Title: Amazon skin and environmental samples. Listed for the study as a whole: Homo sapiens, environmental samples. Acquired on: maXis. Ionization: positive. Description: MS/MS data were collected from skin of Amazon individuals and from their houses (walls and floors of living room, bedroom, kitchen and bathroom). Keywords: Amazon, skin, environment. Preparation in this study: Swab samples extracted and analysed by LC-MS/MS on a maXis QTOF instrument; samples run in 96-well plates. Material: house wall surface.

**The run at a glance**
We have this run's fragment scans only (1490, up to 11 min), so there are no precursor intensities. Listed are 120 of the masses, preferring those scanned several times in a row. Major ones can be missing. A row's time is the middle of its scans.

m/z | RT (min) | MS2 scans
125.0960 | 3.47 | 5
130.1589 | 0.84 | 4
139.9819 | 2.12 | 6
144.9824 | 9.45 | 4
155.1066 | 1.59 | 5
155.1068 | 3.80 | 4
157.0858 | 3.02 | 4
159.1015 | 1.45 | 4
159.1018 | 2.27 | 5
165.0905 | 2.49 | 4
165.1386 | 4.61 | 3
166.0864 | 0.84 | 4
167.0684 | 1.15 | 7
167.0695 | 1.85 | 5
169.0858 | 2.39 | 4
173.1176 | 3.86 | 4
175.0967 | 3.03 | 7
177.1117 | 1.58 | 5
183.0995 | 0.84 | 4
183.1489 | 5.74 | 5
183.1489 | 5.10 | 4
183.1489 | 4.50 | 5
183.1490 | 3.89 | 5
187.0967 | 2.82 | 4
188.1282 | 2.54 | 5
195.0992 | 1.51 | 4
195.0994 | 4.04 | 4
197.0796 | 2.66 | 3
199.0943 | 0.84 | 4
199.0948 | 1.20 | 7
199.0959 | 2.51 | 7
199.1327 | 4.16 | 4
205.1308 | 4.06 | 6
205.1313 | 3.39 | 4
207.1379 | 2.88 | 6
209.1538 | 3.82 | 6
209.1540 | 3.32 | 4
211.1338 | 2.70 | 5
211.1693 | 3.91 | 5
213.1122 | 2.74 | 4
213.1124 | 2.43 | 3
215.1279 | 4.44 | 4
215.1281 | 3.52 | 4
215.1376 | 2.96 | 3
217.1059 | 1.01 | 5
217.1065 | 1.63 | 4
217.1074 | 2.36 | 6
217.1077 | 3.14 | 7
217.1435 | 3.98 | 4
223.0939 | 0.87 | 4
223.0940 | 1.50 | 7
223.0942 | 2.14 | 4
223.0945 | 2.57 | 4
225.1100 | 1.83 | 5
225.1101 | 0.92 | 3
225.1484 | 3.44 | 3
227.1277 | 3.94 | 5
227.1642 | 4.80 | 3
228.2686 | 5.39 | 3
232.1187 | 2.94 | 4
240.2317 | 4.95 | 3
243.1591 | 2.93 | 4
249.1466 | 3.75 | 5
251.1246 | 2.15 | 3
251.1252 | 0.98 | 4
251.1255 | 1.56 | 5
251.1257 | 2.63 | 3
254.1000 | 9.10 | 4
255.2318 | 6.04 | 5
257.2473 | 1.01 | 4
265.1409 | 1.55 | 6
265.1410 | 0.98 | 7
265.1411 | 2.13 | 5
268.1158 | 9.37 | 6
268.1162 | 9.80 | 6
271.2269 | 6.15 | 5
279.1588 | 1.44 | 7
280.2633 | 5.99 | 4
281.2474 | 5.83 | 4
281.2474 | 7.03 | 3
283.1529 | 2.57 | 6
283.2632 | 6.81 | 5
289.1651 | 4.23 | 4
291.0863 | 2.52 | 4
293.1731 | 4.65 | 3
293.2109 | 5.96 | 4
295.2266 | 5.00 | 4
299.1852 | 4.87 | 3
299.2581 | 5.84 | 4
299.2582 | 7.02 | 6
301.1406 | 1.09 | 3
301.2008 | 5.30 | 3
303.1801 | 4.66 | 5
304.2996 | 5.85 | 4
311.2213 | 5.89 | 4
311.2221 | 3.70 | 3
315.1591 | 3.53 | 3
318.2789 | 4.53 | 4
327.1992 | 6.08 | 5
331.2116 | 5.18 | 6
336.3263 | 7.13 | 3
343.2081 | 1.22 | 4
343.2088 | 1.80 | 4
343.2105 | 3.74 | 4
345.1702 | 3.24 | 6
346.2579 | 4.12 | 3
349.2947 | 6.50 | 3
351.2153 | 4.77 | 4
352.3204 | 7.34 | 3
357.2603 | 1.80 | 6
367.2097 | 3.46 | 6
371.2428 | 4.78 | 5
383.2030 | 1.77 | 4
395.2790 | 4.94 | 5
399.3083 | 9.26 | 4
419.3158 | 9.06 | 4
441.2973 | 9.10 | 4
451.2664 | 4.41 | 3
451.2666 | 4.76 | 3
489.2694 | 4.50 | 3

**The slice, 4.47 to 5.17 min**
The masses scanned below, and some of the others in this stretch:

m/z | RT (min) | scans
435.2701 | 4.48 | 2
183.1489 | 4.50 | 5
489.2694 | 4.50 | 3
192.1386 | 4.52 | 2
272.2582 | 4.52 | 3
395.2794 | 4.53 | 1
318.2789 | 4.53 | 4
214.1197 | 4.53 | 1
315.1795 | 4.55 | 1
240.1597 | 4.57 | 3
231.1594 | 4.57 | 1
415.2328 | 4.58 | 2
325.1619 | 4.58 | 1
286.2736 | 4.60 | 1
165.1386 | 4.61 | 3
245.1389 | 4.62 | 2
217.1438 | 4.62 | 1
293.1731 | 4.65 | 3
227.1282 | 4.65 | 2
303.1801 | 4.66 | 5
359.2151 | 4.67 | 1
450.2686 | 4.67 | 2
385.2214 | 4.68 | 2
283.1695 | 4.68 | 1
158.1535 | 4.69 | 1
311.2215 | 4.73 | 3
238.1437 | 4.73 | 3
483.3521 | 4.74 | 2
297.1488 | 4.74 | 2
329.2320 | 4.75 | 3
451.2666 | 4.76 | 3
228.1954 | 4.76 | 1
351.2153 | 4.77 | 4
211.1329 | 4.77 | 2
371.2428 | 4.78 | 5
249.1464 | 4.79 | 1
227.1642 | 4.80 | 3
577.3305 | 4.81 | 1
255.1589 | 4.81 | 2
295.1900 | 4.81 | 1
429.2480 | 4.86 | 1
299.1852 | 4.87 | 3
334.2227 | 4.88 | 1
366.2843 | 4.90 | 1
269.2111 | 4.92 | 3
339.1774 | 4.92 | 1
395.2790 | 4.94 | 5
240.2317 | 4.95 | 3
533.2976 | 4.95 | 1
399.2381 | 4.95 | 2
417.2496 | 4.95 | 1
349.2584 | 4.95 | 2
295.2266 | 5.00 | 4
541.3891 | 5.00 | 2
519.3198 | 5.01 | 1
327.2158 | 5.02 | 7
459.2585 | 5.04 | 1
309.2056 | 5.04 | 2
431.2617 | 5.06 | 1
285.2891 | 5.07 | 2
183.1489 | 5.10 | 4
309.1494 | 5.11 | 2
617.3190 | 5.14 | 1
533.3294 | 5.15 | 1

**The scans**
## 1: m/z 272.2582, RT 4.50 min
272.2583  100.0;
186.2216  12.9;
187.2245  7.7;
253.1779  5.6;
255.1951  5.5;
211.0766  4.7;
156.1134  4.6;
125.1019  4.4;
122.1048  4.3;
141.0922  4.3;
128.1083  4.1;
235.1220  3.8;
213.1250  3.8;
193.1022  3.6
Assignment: Ion formula probably C16H34NO2+.

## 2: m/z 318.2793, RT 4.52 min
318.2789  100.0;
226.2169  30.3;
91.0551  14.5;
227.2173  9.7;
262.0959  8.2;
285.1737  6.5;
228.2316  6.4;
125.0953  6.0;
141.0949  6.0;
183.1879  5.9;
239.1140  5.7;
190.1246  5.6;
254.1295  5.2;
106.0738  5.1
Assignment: Ion formula probably C21H36NO+.

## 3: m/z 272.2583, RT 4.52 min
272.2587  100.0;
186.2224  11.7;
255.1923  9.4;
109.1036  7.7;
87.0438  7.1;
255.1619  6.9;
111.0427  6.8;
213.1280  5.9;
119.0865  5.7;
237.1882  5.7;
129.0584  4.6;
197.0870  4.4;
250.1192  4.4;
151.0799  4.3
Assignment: Ion formula probably C16H34NO2+.

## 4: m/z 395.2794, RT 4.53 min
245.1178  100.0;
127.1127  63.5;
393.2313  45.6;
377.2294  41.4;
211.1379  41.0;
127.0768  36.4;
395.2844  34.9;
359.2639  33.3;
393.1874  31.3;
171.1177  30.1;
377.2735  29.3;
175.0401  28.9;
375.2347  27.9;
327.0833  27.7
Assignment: Ion formula probably C23H39O5+. Much of the strong signal is not assigned to this ion.

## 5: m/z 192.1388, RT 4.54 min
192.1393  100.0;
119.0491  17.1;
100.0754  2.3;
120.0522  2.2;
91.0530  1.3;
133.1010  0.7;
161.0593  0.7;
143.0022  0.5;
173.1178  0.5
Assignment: [M+H]+ of C12H17NO, probably DEET, CCN(CC)C(=O)c1cccc(C)c1.
Ranked candidates for C12H17NO [M+H]+:
DEET, CCN(CC)C(=O)c1cccc(C)c1 (0.87)
other (0.13)
Peaks:
100.0754 = C5H10NO+ (*C(=O)N(CC)CC)
119.0491 = C8H7O+ (*C(=O)c1cccc(C)c1)
133.1010 = C10H13+ (loss of C2H5NO)
192.1393 = precursor

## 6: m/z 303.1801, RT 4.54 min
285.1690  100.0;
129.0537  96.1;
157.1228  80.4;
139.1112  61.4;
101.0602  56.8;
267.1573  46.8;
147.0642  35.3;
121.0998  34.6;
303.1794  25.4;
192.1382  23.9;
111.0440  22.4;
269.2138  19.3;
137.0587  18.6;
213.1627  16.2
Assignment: Composition C15H27O6+; not identified further.
Ranked candidates for C15H26O6 [M+H]+:
CC(CCC(=O)OC1CC(C(C)(C)C)OC1CO)C(=O)O (0.16)
CC(CCCCCCC(=O)O)OC1OC(C)C(O)C=C1O (0.10)
CC(CCC(=O)OCC1OC(C(C)(C)C)CC1O)C(=O)O (0.05)
other (0.69)
Peaks:
101.0602 = C5H9O2+
111.0440 = C6H7O2+ (loss of C9H20O4)
129.0537 = C6H9O3+ (loss of C9H18O3)
137.0587 = C8H9O2+
139.1112 = C9H15O+ (loss of C6H12O5)
147.0642 = C6H11O4+ (loss of C9H16O2)
157.1228 = C9H17O2+ (loss of C6H10O4)
285.1690 = C15H25O5+ (loss of H2O)
303.1794 = precursor

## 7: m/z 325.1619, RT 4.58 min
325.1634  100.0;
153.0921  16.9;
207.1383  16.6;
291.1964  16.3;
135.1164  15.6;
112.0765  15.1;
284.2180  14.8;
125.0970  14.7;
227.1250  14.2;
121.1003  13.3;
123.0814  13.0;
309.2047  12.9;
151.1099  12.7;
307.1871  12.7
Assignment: Composition C15H26NaO6+; not identified further. This ion alone may not settle the call.

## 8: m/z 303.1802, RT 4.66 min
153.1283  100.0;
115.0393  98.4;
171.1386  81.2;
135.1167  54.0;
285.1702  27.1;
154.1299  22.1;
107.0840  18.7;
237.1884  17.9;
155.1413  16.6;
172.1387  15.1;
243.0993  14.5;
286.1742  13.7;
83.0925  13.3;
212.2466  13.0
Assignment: Composition C15H27O6+; not identified further.
Peaks:
115.0393 = C5H7O3+ (loss of C10H20O3)
135.1167 = C10H15+ (loss of C5H12O6)
153.1283 = C10H17O+ (loss of C5H10O5)
171.1386 = C10H19O2+ (loss of C5H8O4)
285.1702 = C15H25O5+ (loss of H2O)

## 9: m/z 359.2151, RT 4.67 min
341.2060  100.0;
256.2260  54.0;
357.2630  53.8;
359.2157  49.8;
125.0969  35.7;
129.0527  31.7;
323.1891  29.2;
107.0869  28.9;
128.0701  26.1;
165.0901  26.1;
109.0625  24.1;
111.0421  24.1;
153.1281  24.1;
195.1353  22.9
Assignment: Fragments with one fitting formula: 153.1281 C10H17O+, 125.0969 C8H13O+. Formula: undetermined. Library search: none.

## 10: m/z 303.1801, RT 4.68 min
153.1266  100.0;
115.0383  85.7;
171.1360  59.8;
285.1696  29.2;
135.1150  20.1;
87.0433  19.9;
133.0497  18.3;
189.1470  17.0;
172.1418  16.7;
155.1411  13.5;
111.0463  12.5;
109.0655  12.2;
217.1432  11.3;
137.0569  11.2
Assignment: Composition C15H27O6+; not identified further.
Peaks:
87.0433 = C4H7O2+
109.0655 = C7H9O+ (loss of C8H18O5)
115.0383 = C5H7O3+ (loss of C10H20O3)
133.0497 = C5H9O4+ (loss of C10H18O2)
153.1266 = C10H17O+ (loss of C5H10O5)
217.1432 = C11H21O4+ (loss of C4H6O2)
285.1696 = C15H25O5+ (loss of H2O)

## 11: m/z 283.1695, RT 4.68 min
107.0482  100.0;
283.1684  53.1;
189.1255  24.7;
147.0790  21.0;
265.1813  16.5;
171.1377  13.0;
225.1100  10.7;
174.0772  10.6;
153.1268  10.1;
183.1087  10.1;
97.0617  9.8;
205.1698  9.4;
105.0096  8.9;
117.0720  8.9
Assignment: Composition C19H23O2+; not identified further.
Peaks:
107.0482 = C7H7O+ (loss of C12H16O)
153.1268 = C10H17O+ (loss of C9H6O)
283.1684 = precursor

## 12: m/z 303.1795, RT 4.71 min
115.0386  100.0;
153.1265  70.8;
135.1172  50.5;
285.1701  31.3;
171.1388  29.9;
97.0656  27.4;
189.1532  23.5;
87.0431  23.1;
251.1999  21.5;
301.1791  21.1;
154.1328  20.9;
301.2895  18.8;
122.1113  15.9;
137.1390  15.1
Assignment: Ion formula probably C15H27O6+.

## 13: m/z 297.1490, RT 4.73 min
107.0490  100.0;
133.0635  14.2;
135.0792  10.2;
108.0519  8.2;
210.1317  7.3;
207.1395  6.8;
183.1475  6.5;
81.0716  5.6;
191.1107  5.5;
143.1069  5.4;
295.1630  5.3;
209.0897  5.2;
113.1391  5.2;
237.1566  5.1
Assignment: Composition C19H21O3+; not identified further.
Ranked candidates for C19H20O3 [M+H]+:
Platyphyllenone, O=C(C=CCCc1ccc(O)cc1)CCc1ccc(O)cc1 (0.20)
other (0.80)
Peaks:
107.0490 = C7H7O+ (loss of C12H14O2)
143.1069 = C8H15O2+ (loss of C11H6O)

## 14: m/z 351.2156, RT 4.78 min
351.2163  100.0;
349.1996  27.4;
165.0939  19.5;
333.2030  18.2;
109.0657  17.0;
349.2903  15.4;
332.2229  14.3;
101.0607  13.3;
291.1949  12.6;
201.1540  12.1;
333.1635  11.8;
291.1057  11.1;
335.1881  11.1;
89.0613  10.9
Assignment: Ion formula probably C20H31O5+. This scan alone may not settle the call.

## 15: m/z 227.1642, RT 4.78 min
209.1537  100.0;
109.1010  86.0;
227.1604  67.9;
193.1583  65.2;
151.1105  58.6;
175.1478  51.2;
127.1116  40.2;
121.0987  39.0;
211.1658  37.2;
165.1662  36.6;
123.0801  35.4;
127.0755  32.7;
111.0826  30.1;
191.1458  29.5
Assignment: Neutral losses: H2O to 209.1537. Tentative formulas, best first: C13H23O3+ 0.81. If C13H23O3+: assigned ions: 209.1537 C13H21O2+, 127.1116 C8H15O+, 127.0755 C7H11O2+, 123.0801 C8H11O+, 109.1010 C8H13+. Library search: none.

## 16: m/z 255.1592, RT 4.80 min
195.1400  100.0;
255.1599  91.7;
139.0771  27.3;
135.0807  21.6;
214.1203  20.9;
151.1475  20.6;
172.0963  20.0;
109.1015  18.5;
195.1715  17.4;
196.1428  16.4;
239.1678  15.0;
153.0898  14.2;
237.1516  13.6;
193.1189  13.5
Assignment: Ion formula probably C14H23O4+. Much of the strong signal is not assigned to this ion.

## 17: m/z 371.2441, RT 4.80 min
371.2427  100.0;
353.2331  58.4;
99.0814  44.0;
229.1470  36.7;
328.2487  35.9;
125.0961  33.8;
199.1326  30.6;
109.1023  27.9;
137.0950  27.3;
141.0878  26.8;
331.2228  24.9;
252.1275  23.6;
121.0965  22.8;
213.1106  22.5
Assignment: Ion formula probably C20H35O6+. This scan alone may not settle the call. Much of the strong signal is not assigned to this ion.

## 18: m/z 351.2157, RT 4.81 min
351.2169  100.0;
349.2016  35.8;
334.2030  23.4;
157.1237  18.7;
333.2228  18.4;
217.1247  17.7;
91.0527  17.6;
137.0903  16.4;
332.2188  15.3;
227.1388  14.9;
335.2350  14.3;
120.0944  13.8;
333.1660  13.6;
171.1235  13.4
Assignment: Ion formula probably C20H31O5+. This scan alone may not settle the call. Much of the strong signal is not assigned to this ion.

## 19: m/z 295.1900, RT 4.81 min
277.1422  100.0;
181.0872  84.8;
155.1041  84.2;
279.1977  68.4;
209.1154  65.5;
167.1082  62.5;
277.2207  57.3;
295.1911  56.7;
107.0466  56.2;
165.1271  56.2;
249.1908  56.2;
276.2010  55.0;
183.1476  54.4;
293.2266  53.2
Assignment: Ion formula probably C17H27O4+. This spectrum alone may not be enough to confirm it. Much of the strong signal is not assigned to this ion.

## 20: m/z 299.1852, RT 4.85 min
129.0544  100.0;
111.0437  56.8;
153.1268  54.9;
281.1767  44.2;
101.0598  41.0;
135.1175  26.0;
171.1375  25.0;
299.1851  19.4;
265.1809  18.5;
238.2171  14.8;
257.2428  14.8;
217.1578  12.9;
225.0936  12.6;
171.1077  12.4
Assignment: Composition C16H27O5+; not identified further.
Peaks:
101.0598 = C5H9O2+ (loss of C11H18O3)
111.0437 = C6H7O2+ (loss of C10H20O3)
129.0544 = C6H9O3+ (loss of C10H18O2)
135.1175 = C10H15+ (loss of C6H12O5)
153.1268 = C10H17O+ (loss of C6H10O4)
171.1375 = C10H19O2+ (loss of C6H8O3)
217.1578 = C15H21O+
299.1851 = precursor

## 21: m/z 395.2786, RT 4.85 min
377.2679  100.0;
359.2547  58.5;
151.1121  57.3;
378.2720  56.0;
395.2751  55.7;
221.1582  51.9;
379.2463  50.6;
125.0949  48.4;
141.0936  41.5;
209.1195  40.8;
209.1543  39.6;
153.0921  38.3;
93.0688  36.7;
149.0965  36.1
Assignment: Neutral losses: H2O to 377.2679. Fragments with one fitting formula: 151.1121 C10H15O+, 149.0965 C10H13O+. Formula: undetermined. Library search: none.

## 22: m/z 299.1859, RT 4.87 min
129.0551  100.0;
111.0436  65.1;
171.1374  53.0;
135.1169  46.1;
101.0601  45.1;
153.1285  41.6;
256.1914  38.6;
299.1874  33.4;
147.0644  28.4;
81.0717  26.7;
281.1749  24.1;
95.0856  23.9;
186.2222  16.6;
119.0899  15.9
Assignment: Composition C16H27O5+; not identified further.
Peaks:
95.0856 = C7H11+
101.0601 = C5H9O2+ (loss of C11H18O3)
111.0436 = C6H7O2+ (loss of C10H20O3)
129.0551 = C6H9O3+ (loss of C10H18O2)
135.1169 = C10H15+ (loss of C6H12O5)
147.0644 = C6H11O4+ (loss of C10H16O)
171.1374 = C10H19O2+ (loss of C6H8O3)
281.1749 = C16H25O4+ (loss of H2O)
299.1874 = precursor

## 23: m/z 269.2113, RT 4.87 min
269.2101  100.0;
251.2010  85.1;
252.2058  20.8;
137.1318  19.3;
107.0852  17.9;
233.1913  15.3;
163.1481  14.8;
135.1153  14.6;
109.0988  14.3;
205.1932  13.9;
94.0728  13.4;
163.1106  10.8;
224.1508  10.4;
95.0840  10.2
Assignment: Composition C16H29O3+; not identified further.
Peaks:
107.0852 = C8H11+ (loss of C8H18O3)
137.1318 = C10H17+ (loss of C6H12O3)
163.1481 = C12H19+ (loss of C4H10O3)
233.1913 = C16H25O+ (loss of 2 H2O)
251.2010 = C16H27O2+ (loss of H2O)
269.2101 = precursor

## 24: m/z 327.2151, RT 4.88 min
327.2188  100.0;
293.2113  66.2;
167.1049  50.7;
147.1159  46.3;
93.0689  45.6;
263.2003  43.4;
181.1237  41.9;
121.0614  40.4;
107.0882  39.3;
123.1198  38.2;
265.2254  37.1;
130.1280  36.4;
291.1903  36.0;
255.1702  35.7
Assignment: Ion formula probably C18H31O5+. This scan alone may not settle the call.

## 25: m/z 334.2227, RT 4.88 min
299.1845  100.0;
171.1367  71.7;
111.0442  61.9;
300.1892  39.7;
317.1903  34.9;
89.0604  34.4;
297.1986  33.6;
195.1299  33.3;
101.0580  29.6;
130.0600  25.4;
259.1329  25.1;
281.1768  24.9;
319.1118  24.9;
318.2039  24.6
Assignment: Ion formula probably C16H32NO6+. This ion alone may not settle the call. Much of the strong signal is not assigned to this ion.

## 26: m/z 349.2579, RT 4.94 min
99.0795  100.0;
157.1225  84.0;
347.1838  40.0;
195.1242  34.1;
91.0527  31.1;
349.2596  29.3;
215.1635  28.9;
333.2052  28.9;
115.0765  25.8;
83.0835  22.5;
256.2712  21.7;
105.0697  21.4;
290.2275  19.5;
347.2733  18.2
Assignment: Ion formula probably C18H37O6+. This ion alone may not settle the call.

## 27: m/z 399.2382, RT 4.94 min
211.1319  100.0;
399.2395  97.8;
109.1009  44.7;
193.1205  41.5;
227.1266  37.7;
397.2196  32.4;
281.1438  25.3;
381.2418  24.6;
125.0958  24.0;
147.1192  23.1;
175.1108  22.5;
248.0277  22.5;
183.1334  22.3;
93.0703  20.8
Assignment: Ion formula probably C21H35O7+.

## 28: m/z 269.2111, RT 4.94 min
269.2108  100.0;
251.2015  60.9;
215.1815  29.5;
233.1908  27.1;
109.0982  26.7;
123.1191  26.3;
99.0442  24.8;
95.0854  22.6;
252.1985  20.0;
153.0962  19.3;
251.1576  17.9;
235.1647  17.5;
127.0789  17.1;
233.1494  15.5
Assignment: Composition C16H29O3+; not identified further. Much of the strong signal is not assigned to this ion.

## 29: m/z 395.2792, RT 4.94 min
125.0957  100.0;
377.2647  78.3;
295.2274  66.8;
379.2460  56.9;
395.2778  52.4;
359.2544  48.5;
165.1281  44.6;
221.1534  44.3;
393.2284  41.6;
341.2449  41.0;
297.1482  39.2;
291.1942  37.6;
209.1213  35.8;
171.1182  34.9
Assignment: Composition C23H39O5+; not identified further. This scan alone may not settle the call.

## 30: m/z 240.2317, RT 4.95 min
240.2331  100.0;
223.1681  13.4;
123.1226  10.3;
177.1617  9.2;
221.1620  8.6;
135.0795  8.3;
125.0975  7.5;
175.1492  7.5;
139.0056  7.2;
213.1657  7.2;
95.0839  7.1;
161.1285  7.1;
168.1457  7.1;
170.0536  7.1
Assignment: Ion formula probably C15H30NO+. This scan alone may not settle the call.

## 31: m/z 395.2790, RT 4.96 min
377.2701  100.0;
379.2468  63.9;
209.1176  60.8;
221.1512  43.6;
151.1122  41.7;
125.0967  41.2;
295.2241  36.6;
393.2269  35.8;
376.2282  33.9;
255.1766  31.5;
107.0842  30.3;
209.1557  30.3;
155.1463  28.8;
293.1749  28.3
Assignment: Composition C23H39O5+; not identified further. This scan alone may not settle the call.

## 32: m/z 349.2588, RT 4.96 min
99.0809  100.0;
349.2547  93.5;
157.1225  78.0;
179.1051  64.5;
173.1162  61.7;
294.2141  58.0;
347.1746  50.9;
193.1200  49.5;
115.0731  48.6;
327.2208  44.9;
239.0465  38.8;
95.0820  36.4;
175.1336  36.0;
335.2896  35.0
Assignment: Ion formula probably C18H37O6+.

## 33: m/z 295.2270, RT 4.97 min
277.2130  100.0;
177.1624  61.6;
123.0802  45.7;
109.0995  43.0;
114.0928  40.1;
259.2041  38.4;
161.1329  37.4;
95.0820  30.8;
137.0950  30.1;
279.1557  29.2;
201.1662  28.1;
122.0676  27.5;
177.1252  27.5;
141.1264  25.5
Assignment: Composition C18H31O3+; not identified further. Much of the strong signal is not assigned to this ion.

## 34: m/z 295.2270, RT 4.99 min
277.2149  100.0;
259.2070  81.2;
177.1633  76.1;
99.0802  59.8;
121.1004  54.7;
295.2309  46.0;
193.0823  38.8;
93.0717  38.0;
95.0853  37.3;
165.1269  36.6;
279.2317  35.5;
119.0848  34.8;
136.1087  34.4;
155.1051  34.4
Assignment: Composition C18H31O3+; not identified further.

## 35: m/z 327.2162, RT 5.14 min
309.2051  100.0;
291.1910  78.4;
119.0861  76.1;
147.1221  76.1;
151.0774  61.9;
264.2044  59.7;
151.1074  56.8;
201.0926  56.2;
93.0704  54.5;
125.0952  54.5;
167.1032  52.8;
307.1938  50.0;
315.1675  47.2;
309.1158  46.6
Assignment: Composition C18H31O5+; not identified further. This scan alone may not settle the call. Much of the strong signal is not assigned to this ion.

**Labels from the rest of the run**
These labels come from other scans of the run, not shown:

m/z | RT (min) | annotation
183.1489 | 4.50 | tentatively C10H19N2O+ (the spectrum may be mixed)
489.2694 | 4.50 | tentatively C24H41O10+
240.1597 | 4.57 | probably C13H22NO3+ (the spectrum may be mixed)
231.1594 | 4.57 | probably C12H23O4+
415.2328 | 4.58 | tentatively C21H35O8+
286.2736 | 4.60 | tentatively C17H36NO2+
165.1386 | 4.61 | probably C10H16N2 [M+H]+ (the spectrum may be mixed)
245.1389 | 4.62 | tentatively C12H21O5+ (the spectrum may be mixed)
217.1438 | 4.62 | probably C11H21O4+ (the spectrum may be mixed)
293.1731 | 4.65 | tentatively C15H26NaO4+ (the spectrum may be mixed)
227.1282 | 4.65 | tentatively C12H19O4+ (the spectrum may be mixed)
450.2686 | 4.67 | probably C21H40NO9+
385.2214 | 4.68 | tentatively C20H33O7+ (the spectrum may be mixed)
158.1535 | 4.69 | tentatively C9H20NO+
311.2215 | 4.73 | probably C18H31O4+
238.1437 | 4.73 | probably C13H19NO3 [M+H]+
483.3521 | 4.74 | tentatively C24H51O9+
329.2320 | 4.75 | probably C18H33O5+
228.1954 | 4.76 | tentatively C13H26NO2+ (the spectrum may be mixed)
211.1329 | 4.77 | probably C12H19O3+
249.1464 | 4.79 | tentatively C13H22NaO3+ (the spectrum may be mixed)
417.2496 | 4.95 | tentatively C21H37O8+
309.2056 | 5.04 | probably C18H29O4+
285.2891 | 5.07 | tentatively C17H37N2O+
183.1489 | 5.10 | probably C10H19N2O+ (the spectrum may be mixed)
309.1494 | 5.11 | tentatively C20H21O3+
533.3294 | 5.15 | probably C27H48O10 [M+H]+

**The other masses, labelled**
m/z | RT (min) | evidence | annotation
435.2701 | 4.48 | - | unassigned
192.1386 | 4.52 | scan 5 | likely DEET, C12H17NO [M+H]+
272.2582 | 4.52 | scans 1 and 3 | tentatively C16H34NO2+
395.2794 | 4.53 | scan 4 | tentatively C23H39O5+ (the spectrum may be mixed)
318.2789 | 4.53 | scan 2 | tentatively C21H36NO+
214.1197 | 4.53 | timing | probably [M+Na]+ of the molecule that gives 192.1386 (likely DEET)
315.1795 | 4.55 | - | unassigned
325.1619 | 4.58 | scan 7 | probably C15H26NaO6+
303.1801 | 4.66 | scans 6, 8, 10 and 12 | C15H27O6+
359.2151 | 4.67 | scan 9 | unassigned
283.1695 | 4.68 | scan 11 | C19H23O2+
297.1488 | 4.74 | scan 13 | C19H21O3+
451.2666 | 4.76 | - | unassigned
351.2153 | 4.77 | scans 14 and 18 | tentatively C20H31O5+
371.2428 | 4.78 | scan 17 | tentatively C20H35O6+ (the spectrum may be mixed)
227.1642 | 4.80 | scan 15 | unassigned
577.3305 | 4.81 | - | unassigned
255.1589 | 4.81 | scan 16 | tentatively C14H23O4+ (the spectrum may be mixed)
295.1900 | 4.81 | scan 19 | tentatively C17H27O4+ (the spectrum may be mixed)
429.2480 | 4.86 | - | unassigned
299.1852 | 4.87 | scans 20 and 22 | C16H27O5+
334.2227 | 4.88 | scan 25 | tentatively C16H32NO6+ (the spectrum may be mixed)
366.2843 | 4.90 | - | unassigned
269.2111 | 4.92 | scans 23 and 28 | C16H29O3+
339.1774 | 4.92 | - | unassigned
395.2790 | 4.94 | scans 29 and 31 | probably C23H39O5+
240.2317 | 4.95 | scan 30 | tentatively C15H30NO+
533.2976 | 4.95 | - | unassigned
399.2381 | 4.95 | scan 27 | tentatively C21H35O7+
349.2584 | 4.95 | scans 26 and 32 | tentatively C18H37O6+
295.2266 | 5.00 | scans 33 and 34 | probably C18H31O3+ (the spectrum may be mixed)
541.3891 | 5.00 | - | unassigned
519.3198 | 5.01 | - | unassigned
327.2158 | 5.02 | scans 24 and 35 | tentatively C18H31O5+
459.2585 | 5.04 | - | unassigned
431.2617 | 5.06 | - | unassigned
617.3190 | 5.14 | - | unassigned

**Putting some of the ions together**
- At 4.52 min, 2 masses probably come from one molecule, likely DEET (C12H17NO): 192.1386 [M+H]+ and 214.1197 [M+Na]+.